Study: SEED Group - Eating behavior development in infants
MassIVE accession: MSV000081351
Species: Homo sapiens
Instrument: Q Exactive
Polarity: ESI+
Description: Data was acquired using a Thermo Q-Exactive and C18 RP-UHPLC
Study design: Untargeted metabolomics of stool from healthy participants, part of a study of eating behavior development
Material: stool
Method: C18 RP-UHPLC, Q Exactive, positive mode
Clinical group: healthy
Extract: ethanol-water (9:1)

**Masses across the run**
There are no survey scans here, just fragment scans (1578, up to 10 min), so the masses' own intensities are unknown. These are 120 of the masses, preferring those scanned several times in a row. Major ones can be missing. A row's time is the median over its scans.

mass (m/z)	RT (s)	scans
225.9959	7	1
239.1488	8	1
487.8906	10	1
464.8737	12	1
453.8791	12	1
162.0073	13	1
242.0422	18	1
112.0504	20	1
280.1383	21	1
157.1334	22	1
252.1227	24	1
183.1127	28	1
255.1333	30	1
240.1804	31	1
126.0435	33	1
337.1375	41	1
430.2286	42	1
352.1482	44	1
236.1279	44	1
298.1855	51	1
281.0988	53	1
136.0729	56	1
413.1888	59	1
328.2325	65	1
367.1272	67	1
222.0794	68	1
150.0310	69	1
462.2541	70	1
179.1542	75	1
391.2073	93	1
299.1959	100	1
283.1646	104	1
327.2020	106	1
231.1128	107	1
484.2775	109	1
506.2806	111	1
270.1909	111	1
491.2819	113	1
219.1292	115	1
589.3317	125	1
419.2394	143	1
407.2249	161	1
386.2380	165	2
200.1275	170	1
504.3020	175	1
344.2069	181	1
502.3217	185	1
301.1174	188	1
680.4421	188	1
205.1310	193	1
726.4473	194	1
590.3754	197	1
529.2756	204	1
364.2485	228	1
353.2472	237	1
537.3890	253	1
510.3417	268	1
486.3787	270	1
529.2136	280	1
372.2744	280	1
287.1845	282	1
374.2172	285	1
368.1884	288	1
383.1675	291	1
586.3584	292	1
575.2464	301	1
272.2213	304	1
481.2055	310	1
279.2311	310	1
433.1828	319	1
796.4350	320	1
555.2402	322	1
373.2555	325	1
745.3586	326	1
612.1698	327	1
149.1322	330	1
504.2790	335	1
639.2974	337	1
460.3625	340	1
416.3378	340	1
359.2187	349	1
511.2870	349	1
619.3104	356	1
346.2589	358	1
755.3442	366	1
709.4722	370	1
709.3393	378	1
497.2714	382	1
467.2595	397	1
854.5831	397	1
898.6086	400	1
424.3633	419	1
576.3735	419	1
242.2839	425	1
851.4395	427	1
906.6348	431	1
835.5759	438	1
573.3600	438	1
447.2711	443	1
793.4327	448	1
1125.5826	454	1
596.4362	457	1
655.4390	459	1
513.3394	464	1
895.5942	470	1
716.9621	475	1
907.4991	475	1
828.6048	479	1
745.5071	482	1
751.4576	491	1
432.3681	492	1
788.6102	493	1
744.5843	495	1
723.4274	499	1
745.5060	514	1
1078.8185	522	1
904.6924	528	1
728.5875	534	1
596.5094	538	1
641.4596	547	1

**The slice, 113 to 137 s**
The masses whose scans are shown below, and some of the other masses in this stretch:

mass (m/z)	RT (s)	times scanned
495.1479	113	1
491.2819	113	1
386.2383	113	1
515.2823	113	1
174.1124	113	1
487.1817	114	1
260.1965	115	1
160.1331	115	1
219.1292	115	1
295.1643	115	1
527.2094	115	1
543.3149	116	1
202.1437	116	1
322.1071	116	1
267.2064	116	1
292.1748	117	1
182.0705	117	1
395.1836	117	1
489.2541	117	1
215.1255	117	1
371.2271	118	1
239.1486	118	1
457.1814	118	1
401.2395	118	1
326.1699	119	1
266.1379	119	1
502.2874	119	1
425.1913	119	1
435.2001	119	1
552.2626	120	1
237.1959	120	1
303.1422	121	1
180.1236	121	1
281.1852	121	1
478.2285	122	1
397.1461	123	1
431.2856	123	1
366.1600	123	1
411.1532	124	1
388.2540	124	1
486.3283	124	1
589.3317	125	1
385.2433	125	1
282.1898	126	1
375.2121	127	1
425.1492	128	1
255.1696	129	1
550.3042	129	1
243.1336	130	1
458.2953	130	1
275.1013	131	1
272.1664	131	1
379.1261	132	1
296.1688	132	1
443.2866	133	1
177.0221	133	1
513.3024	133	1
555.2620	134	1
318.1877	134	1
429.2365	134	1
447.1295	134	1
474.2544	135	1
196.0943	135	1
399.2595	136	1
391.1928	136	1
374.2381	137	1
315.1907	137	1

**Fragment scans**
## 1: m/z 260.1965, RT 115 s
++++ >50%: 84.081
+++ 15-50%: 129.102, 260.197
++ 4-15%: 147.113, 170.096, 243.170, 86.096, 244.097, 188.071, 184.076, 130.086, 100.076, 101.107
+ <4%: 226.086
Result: C12H25N3O3, [M+H]+: H-Lys-Leu-OH or an isomer (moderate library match). CC(C)CC(NC(=O)C(N)CCCCN)C(=O)O The isomer Lysyl-Isoleucine (CCC(C)C(NC(=O)C(N)CCCCN)C(=O)O) fits about as well. (Carboxylic acids and derivatives).
Fragment ions: 260.197 = C12H26N3O3+ (precursor); 243.170 = C12H23N2O3+ loss of NH3; 147.113 = C6H15N2O2+ loss of C6H11NO; 130.086 = C6H12NO2+ loss of C6H14N2O; 129.102 = C6H13N2O+ loss of C6H13NO2; 101.107 = C5H13N2+ loss of C7H13NO3; 86.096 = C5H12N+ loss of C7H14N2O3; 84.081 = C5H10N+ loss of C7H16N2O3

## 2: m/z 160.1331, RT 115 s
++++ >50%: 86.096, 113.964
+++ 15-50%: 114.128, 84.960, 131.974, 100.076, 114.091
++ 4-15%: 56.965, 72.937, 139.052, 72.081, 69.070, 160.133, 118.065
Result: The ion is C8H18NO2+.
Fragment ions: 160.133 = C8H18NO2+ (precursor); 114.128 = C7H16N+ loss of CH2O2; 114.091 = C6H12NO+ loss of C2H6O; 100.076 = C5H10NO+ loss of C3H8O; 86.096 = C5H12N+ loss of C3H6O2; 72.081 = C4H10N+ loss of C4H8O2; 69.070 = C5H9+ loss of C3H9NO2

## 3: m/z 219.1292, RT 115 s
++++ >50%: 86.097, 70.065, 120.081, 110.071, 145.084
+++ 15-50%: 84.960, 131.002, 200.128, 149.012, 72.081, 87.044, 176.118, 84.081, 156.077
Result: Low-mass fragments fit 86.097 C5H12N+, 84.081 C5H10N+, 72.081 C4H10N+, 70.065 C4H8N+. Possible markers: 86.097 (leucine or isoleucine immonium), 84.081 (lysine or pipecolate immonium), 70.065 (proline immonium). No confident formula. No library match.

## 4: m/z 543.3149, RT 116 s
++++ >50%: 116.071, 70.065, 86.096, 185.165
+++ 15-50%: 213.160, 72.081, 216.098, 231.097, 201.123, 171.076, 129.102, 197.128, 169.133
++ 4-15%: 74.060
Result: Low-mass fragments fit 171.076 C7H11N2O3+, 129.102 C6H13N2O+, 116.071 C5H10NO2+, 86.096 C5H12N+, 74.060 C3H8NO+, 72.081 C4H10N+, 70.065 C4H8N+. Possible markers: 86.096 (leucine or isoleucine immonium), 70.065 (proline immonium). No confident formula. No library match.

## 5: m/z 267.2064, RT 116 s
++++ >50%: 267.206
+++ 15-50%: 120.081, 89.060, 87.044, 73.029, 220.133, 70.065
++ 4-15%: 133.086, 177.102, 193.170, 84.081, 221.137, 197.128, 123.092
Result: Tentative composition C15H27N2O2+.
Fragment ions: 267.206 = C15H27N2O2+ (precursor); 197.128 = C10H17N2O2+ loss of C5H10; 193.170 = C12H21N2+ loss of C3H6O2; 123.092 = C7H11N2+ loss of C8H16O2; 120.081 = C8H10N+ loss of C7H17NO2; 87.044 = C4H7O2+ loss of C11H20N2; 84.081 = C5H10N+ loss of C10H17NO2; 73.029 = C3H5O2+ loss of C12H22N2; 70.065 = C4H8N+ loss of C11H19NO2

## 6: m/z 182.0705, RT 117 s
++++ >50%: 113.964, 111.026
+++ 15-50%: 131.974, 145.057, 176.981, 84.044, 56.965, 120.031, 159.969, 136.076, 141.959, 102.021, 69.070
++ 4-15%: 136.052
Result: No confident formula. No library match.

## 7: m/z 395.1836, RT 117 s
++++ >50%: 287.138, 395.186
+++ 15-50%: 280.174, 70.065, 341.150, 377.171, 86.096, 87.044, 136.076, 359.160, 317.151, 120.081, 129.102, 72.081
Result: Low-mass fragments fit 136.076 C8H10NO+, 129.102 C6H13N2O+, 120.081 C8H10N+, 87.044 C4H7O2+, 86.096 C5H12N+, 72.081 C4H10N+, 70.065 C4H8N+. Possible markers: 136.076 (tyrosine immonium), 120.081 (phenylalanine immonium), 86.096 (leucine or isoleucine immonium). No confident formula. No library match.

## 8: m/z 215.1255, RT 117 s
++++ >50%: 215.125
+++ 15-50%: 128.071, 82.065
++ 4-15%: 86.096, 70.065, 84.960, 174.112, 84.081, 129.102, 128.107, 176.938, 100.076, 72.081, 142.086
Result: Reads as inorganic or metal-containing ion. A better scan would help confirm this.

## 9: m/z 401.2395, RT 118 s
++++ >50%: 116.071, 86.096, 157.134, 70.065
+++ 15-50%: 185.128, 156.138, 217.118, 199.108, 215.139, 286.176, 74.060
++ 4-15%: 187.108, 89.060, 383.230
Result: Neutral losses: H2O to 383.230. Low-mass fragments fit 157.134 C8H17N2O+, 156.138 C9H18NO+, 116.071 C5H10NO2+, 89.060 C4H9O2+, 86.096 C5H12N+, 74.060 C3H8NO+, 70.065 C4H8N+. Possible markers: 86.096 (leucine or isoleucine immonium), 70.065 (proline immonium). Tentative formulas, best first: C18H33N4O6+, score 0.49. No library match.

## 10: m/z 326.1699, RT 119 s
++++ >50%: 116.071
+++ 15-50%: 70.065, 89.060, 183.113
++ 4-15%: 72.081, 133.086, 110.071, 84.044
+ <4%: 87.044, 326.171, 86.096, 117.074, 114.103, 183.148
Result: The ion is C15H24N3O5+. Class: Carboxylic acids and derivatives.
Candidates, with the chance of each: Glu-Val-Pro, CC(C)C(NC(=O)C(N)CCC(=O)O)C(=O)N1CCCC1C(=O)O as [M+H-H2O]+, p=0.10; CC(C)C(NC(=O)C1CCC(=O)N1)C(=O)N1CCCC1C(=O)O as [M+H]+ (in silico), p=0.07; not listed, p=0.83
Fragment ions: 326.171 = C15H24N3O5+ (precursor); 183.113 = C9H15N2O2+ loss of C6H9NO3; 116.071 = C5H10NO2+; 110.071 = C5H8N3+; 89.060 = C4H9O2+; 84.044 = C4H6NO+; 72.081 = C4H10N+; 70.065 = C4H8N+

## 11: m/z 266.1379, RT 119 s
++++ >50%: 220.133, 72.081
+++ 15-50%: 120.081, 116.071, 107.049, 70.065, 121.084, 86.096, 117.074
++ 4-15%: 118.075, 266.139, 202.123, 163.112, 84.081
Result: The ion is C14H20NO4+.
Fragment ions: 266.139 = C14H20NO4+ (precursor); 220.133 = C13H18NO2+ loss of CH2O2; 202.123 = C13H16NO+ loss of CH2O2 + H2O; 163.112 = C11H15O+ loss of C3H5NO3; 120.081 = C8H10N+ loss of C6H10O4; 116.071 = C5H10NO2+ loss of C9H10O2; 107.049 = C7H7O+ loss of C7H13NO3; 86.096 = C5H12N+ loss of C9H8O4; 84.081 = C5H10N+ loss of C9H10O4; 72.081 = C4H10N+ loss of C10H10O4; 70.065 = C4H8N+ loss of C10H12O4

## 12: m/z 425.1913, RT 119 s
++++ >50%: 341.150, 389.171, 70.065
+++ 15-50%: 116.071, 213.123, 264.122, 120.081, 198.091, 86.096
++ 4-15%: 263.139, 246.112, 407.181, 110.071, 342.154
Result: Likely formula C20H28N2O8 ([M+H]+, ion C20H29N2O8+). Class: Carboxylic acids and derivatives.
Candidates for C20H28N2O8 [M+H]+, with the chance of each: O=C(CNC(Cc1ccccc1)C(=O)N1CCCC1C(=O)O)C(O)C(O)C(O)CO (in silico), p=0.13; O=C(O)C1CCCN1C(=O)C(Cc1ccccc1)NCC1(O)OC(CO)C(O)C1O (in silico), p=0.04; not listed, p=0.83
Fragment ions: 407.181 = C20H27N2O7+ loss of H2O; 389.171 = C20H25N2O6+ loss of 2 H2O; 341.150 = C19H21N2O4+; 264.122 = C14H18NO4+ loss of C6H11NO4; 263.139 = C14H19N2O3+ loss of C6H10O5; 246.112 = C14H16NO3+ loss of C6H13NO5; 213.123 = C10H17N2O3+; 198.091 = C13H12NO+; 120.081 = C8H10N+; 116.071 = C5H10NO2+; 86.096 = C5H12N+; 70.065 = C4H8N+

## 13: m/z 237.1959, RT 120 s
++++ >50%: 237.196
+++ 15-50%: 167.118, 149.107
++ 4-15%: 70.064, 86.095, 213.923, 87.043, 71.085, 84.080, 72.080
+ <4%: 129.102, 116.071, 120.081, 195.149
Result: Low-mass fragments fit 167.118 C9H15N2O+, 149.107 C9H13N2+, 129.102 C6H13N2O+, 120.081 C8H10N+. Tentative formulas, best first: C14H25N2O+, score 0.15. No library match.

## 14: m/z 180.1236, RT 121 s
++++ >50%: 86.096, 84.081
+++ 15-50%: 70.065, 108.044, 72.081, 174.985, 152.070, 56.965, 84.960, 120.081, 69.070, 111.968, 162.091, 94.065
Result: Low-mass fragments fit 120.081 C8H10N+, 108.044 C6H6NO+, 86.096 C5H12N+, 72.081 C4H10N+. Possible markers: 120.081 (phenylalanine immonium), 86.096 (leucine or isoleucine immonium). No confident formula. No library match.

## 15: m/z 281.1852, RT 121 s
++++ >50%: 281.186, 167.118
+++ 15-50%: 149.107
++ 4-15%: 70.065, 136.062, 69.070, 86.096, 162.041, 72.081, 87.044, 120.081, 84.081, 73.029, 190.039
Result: Low-mass fragments fit 167.118 C9H15N2O+, 149.107 C9H13N2+, 136.062 C5H6N5+, 120.081 C8H10N+, 87.044 C4H7O2+, 86.096 C5H12N+, 84.081 C5H10N+, 73.029 C3H5O2+, 72.081 C4H10N+, 70.065 C4H8N+, 69.070 C5H9+. Possible markers: 136.062 (protonated adenine), 86.096 (leucine or isoleucine immonium), 70.065 (proline immonium). Tentative formulas, best first: C15H25N2O3+, score 0.20. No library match.

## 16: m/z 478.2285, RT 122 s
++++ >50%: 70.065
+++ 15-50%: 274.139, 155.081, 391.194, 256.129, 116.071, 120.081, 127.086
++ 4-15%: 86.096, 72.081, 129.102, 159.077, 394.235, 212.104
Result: Tentative composition C22H32N5O7+.
Fragment ions: 394.235 = C20H32N3O5+ loss of C2N2O2; 274.139 = C11H20N3O5+; 256.129 = C11H18N3O4+; 212.104 = C9H14N3O3+; 159.077 = C6H11N2O3+; 155.081 = C7H11N2O2+; 129.102 = C6H13N2O+; 127.086 = C6H11N2O+; 120.081 = C8H10N+; 116.071 = C5H10NO2+; 86.096 = C5H12N+; 72.081 = C4H10N+; 70.065 = C4H8N+

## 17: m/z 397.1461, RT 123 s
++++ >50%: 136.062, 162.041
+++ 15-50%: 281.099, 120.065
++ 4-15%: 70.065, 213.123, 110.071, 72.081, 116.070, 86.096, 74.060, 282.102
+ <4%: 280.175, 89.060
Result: Likely formula C15H20N6O7 ([M+H]+, ion C15H21N6O7+). Class: Purine nucleosides.
Candidates for C15H20N6O7 [M+H]+, with the chance of each: CC(O)C(NC(=O)Nc1ncnc2c1ncn2C1CC(O)C(CO)O1)C(=O)O (in silico), p=0.22; not listed, p=0.78
Fragment ions: 281.099 = C10H13N6O4+ loss of C5H8O3; 213.123 = C10H17N2O3+ loss of C5H4N4O4; 162.041 = C6H4N5O+; 136.062 = C5H6N5+; 120.065 = C4H10NO3+; 116.070 = C5H10NO2+; 110.071 = C5H8N3+; 86.096 = C5H12N+; 74.060 = C3H8NO+; 72.081 = C4H10N+; 70.065 = C4H8N+

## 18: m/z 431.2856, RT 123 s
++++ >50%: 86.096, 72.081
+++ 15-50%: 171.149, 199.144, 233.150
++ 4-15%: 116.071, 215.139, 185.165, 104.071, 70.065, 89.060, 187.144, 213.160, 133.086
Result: Likely formula C20H38N4O6 ([M+H]+, ion C20H39N4O6+).
Fragment ions: 233.150 = C10H21N2O4+ loss of C10H18N2O2; 215.139 = C10H19N2O3+; 213.160 = C11H21N2O2+; 199.144 = C10H19N2O2+; 187.144 = C9H19N2O2+; 185.165 = C10H21N2O+; 171.149 = C9H19N2O+; 116.071 = C5H10NO2+; 104.071 = C4H10NO2+; 89.060 = C4H9O2+; 86.096 = C5H12N+; 72.081 = C4H10N+; 70.065 = C4H8N+

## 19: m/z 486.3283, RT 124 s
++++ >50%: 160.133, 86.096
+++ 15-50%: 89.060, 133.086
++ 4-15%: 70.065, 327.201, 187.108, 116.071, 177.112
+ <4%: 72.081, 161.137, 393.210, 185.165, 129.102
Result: Low-mass fragments fit 160.133 C8H18NO2+, 116.071 C5H10NO2+, 89.060 C4H9O2+, 86.096 C5H12N+, 70.065 C4H8N+. Possible markers: 89.060 (polyethylene glycol unit), 86.096 (leucine or isoleucine immonium). No confident formula. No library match.

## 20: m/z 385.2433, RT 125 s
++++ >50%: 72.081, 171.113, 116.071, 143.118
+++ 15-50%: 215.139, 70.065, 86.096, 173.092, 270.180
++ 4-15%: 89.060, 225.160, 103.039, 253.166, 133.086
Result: Likely formula C18H32N4O5 ([M+H]+, ion C18H33N4O5+).
Fragment ions: 270.180 = C13H24N3O3+ loss of C5H9NO2; 253.166 = C12H21N4O2+ loss of C6H12O3; 225.160 = C12H21N2O2+ loss of C6H12N2O3; 215.139 = C10H19N2O3+ loss of C8H14N2O2; 173.092 = C7H13N2O3+; 171.113 = C8H15N2O2+; 143.118 = C7H15N2O+; 116.071 = C5H10NO2+; 103.039 = C4H7O3+; 86.096 = C5H12N+; 72.081 = C4H10N+; 70.065 = C4H8N+

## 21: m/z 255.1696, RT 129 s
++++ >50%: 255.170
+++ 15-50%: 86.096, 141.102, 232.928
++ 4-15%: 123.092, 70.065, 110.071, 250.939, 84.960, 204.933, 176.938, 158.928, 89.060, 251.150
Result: Tentative composition C13H23N2O3+. A better scan would help confirm this.
Fragment ions: 255.170 = C13H23N2O3+ (precursor); 141.102 = C7H13N2O+ loss of C6H10O2; 123.092 = C7H11N2+ loss of C6H12O3; 86.096 = C5H12N+ loss of C8H11NO3; 70.065 = C4H8N+ loss of C9H15NO3

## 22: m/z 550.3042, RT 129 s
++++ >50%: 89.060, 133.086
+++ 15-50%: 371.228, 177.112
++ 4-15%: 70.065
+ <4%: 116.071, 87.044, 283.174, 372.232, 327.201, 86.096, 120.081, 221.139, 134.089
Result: Likely formula C22H44O14 ([M+NH4]+, ion C22H48NO14+). Class: Organooxygen compounds.
Candidates for C22H44O14 [M+NH4]+, with the chance of each: OCCOCCOCCOCCOCCOCCOCCOCCOC1OC(CO)C(O)C(O)C1O (in silico), p=0.20; not listed, p=0.80
Fragment ions: 371.228 = C16H35O9+ loss of C6H13NO5; 177.112 = C8H17O4+; 89.060 = C4H9O2+

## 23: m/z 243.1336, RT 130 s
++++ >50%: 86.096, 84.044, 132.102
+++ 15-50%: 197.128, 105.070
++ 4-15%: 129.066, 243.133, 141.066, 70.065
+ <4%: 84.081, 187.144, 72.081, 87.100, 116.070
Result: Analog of Pyroglutamylvaline (CC(C)C(NC(=O)C1CCC(=O)N1)C(=O)O); mass difference +14.0157, +CH2. Likely C11H18N2O4, observed as [M+H]+. Likely change: one more CH2 (methylated form or homolog). The formula is firmer than the structure.
Fragment ions: 243.133 = C11H19N2O4+ (precursor); 197.128 = C10H17N2O2+ loss of CH2O2; 132.102 = C6H14NO2+ loss of C5H5NO2; 129.066 = C5H9N2O2+ loss of C6H10O2; 116.070 = C5H10NO2+ loss of C6H9NO2; 86.096 = C5H12N+ loss of C6H7NO4; 84.081 = C5H10N+ loss of C6H9NO4; 84.044 = C4H6NO+ loss of C7H13NO3; 72.081 = C4H10N+ loss of C7H9NO4; 70.065 = C4H8N+ loss of C7H11NO4

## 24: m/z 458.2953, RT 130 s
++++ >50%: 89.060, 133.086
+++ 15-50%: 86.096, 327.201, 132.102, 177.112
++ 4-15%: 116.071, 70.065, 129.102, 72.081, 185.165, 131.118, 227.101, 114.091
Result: Tentative composition C20H44NO10+.
Fragment ions: 327.201 = C14H31O8+ loss of C6H13NO2; 177.112 = C8H17O4+; 89.060 = C4H9O2+

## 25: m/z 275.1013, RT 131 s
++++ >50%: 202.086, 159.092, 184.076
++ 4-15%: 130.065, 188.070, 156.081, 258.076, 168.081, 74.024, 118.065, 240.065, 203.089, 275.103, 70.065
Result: Tentative formulas, best first: C14H15N2O4+, score 0.89. If right, neutral C14H14N2O4, [M+H]+. Under C14H15N2O4+: fragment formulas: 258.076 C14H12NO4+, 240.065 C14H10NO3+, 202.086 C12H12NO2+, 188.070 C11H10NO2+, 184.076 C12H10NO+, 168.081 C12H10N+, 159.092 C10H11N2+, 156.081 C11H10N+, 130.065 C9H8N+, 118.065 C8H8N+, 74.024 C2H4NO2+, 70.065 C4H8N+. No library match.

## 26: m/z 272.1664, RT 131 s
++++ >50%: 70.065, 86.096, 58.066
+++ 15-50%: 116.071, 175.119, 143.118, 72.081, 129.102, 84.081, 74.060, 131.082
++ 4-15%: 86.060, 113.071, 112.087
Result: Low-mass fragments fit 116.071 C5H10NO2+, 86.096 C5H12N+, 86.060 C4H8NO+, 84.081 C5H10N+, 74.060 C3H8NO+, 72.081 C4H10N+, 70.065 C4H8N+, 58.066 C3H8N+. Possible markers: 86.096 (leucine or isoleucine immonium), 84.081 (lysine or pipecolate immonium), 70.065 (proline immonium). Tentative formulas, best first: C14H26NO2S+, score 0.14. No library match.

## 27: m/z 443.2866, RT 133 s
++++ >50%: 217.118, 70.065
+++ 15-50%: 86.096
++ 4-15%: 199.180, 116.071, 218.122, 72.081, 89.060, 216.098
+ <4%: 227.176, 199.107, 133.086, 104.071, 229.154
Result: Likely formula C21H38N4O6 ([M+H]+, ion C21H39N4O6+). Class: Polypeptides.
Candidates for C21H38N4O6 [M+H]+, with the chance of each: CCC(C)C(N)C(=O)NC(C(=O)N1CCCC1C(=O)NC(C(=O)O)C(C)O)C(C)CC (in silico), p=0.05; CCC(C)C(NC(=O)C(N)CC(C)C)C(=O)N1CCCC1C(=O)NC(C(=O)O)C(C)O (in silico), p=0.04; CCC(C)C(N)C(=O)NC(CC(C)C)C(=O)N1CCCC1C(=O)NC(C(=O)O)C(C)O (in silico), p=0.03; not listed, p=0.88
Fragment ions: 217.118 = C9H17N2O4+; 216.098 = C8H14N3O4+; 199.180 = C11H23N2O+; 116.071 = C5H10NO2+; 86.096 = C5H12N+; 72.081 = C4H10N+; 70.065 = C4H8N+

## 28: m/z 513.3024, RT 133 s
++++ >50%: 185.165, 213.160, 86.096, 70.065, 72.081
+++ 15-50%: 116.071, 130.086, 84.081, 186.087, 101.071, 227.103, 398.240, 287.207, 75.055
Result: Likely formula C23H40N6O7 ([M+H]+, ion C23H41N6O7+).
Fragment ions: 398.240 = C18H32N5O5+ loss of C5H9NO2; 287.207 = C13H27N4O3+; 227.103 = C10H15N2O4+; 213.160 = C11H21N2O2+; 186.087 = C7H12N3O3+; 185.165 = C10H21N2O+; 130.086 = C6H12NO2+; 116.071 = C5H10NO2+; 101.071 = C4H9N2O+; 86.096 = C5H12N+; 84.081 = C5H10N+; 75.055 = C2H7N2O+; 72.081 = C4H10N+; 70.065 = C4H8N+

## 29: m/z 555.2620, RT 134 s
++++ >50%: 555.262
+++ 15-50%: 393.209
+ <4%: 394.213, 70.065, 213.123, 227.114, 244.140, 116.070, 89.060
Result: Likely formula C22H44O14 ([M+Na]+, ion C22H44NaO14+). Class: Organooxygen compounds. Another ion of the same compound would help confirm this.
Fragment ions: 555.262 = C22H44NaO14+ (precursor); 393.209 = C16H34NaO9+ loss of C6H10O5

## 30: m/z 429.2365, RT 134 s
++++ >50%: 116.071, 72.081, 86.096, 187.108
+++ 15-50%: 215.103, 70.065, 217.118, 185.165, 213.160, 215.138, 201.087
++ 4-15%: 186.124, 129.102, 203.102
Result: Likely formula C19H32N4O7 ([M+H]+, ion C19H33N4O7+).
Fragment ions: 217.118 = C9H17N2O4+; 215.138 = C10H19N2O3+; 215.103 = C9H15N2O4+; 213.160 = C11H21N2O2+; 203.102 = C8H15N2O4+; 201.087 = C8H13N2O4+; 187.108 = C8H15N2O3+; 186.124 = C8H16N3O2+; 185.165 = C10H21N2O+; 129.102 = C6H13N2O+; 116.071 = C5H10NO2+; 86.096 = C5H12N+; 72.081 = C4H10N+; 70.065 = C4H8N+

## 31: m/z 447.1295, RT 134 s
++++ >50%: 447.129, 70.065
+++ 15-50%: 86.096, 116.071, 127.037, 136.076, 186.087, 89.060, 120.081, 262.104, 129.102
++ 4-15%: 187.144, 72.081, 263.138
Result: Likely formula C18H24N4O6S ([M+Na]+, ion C18H24N4NaO6S+). Another ion of the same compound would help confirm this.
Fragment ions: 447.129 = C18H24N4NaO6S+ (precursor); 263.138 = C14H19N2O3+ loss of C4H5N2NaO3S; 187.144 = C9H19N2O2+; 186.087 = C7H12N3O3+; 136.076 = C8H10NO+; 129.102 = C6H13N2O+; 127.037 = C4H8NaO3+; 120.081 = C8H10N+; 116.071 = C5H10NO2+; 89.060 = C4H9O2+; 86.096 = C5H12N+; 72.081 = C4H10N+; 70.065 = C4H8N+

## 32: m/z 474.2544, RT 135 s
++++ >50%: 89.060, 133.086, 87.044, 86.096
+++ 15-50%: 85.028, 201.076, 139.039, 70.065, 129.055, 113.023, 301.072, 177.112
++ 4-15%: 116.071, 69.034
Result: The ion is C19H40NO12+.
Fragment ions: 201.076 = C9H13O5+; 177.112 = C8H17O4+; 139.039 = C7H7O3+; 129.055 = C6H9O3+; 113.023 = C5H5O3+; 89.060 = C4H9O2+; 87.044 = C4H7O2+; 85.028 = C4H5O2+; 69.034 = C4H5O+

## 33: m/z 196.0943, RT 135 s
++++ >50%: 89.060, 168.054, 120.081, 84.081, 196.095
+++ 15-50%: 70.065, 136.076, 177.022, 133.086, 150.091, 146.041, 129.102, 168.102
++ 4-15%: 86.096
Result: Likely formula C8H15NO3 ([M+Na]+, ion C8H15NNaO3+). Class: Carboxylic acids and derivatives. Another ion of the same compound would help confirm this.
Fragment ions: 196.095 = C8H15NNaO3+ (precursor); 136.076 = C8H10NO+; 120.081 = C8H10N+; 89.060 = C4H9O2+ loss of C4H6NNaO; 86.096 = C5H12N+ loss of C3H3NaO3; 84.081 = C5H10N+ loss of C3H5NaO3; 70.065 = C4H8N+ loss of C4H7NaO3

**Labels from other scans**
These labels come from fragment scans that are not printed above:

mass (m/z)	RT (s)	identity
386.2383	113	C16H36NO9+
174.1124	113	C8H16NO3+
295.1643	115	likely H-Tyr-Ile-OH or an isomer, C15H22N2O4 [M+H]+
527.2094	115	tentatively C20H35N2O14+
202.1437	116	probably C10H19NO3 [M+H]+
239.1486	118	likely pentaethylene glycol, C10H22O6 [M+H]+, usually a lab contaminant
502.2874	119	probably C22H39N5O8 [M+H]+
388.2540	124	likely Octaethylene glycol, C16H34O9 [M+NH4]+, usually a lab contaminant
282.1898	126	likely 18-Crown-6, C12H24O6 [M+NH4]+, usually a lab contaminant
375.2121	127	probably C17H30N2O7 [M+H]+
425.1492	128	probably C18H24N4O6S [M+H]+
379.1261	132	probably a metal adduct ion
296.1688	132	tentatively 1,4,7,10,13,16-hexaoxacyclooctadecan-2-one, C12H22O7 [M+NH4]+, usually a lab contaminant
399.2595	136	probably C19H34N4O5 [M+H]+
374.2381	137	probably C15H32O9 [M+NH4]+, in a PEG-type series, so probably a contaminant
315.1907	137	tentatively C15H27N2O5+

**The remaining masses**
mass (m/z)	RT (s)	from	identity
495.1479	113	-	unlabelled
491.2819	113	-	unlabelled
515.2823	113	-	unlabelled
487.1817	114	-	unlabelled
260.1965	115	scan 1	tentatively H-Lys-Leu-OH or an isomer, C12H25N3O3 [M+H]+
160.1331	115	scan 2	C8H18NO2+
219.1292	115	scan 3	unlabelled
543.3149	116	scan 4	unlabelled
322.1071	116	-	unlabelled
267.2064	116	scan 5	tentatively C15H27N2O2+
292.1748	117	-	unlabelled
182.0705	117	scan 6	unlabelled
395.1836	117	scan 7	unlabelled
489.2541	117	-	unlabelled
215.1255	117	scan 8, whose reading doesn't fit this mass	unlabelled
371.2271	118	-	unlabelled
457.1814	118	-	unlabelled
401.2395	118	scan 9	unlabelled
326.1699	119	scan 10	C15H24N3O5+
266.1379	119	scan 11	C14H20NO4+
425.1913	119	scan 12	probably C20H28N2O8 [M+H]+
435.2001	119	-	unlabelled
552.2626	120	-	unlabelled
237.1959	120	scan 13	unlabelled
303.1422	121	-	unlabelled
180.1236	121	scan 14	unlabelled
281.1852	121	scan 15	unlabelled
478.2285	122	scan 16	tentatively C22H32N5O7+
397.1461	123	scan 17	probably C15H20N6O7 [M+H]+
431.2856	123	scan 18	probably C20H38N4O6 [M+H]+
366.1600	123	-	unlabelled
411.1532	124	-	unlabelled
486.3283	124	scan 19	unlabelled
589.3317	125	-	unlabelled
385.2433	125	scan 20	probably C18H32N4O5 [M+H]+
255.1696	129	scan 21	tentatively C13H23N2O3+
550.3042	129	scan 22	probably C22H44O14 [M+NH4]+, in a PEG-type series, so probably a contaminant
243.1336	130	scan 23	probably C11H18N2O4 [M+H]+
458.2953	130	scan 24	tentatively C20H44NO10+
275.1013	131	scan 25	unlabelled
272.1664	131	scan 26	unlabelled
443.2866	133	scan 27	probably C21H38N4O6 [M+H]+
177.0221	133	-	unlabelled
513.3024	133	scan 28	probably C23H40N6O7 [M+H]+
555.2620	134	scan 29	probably C22H44O14 [M+Na]+, in a PEG-type series, so probably a contaminant
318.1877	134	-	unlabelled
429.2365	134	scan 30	probably C19H32N4O7 [M+H]+
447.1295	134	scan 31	probably C18H24N4O6S [M+Na]+
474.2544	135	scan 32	C19H40NO12+
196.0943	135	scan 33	probably C8H15NO3 [M+Na]+
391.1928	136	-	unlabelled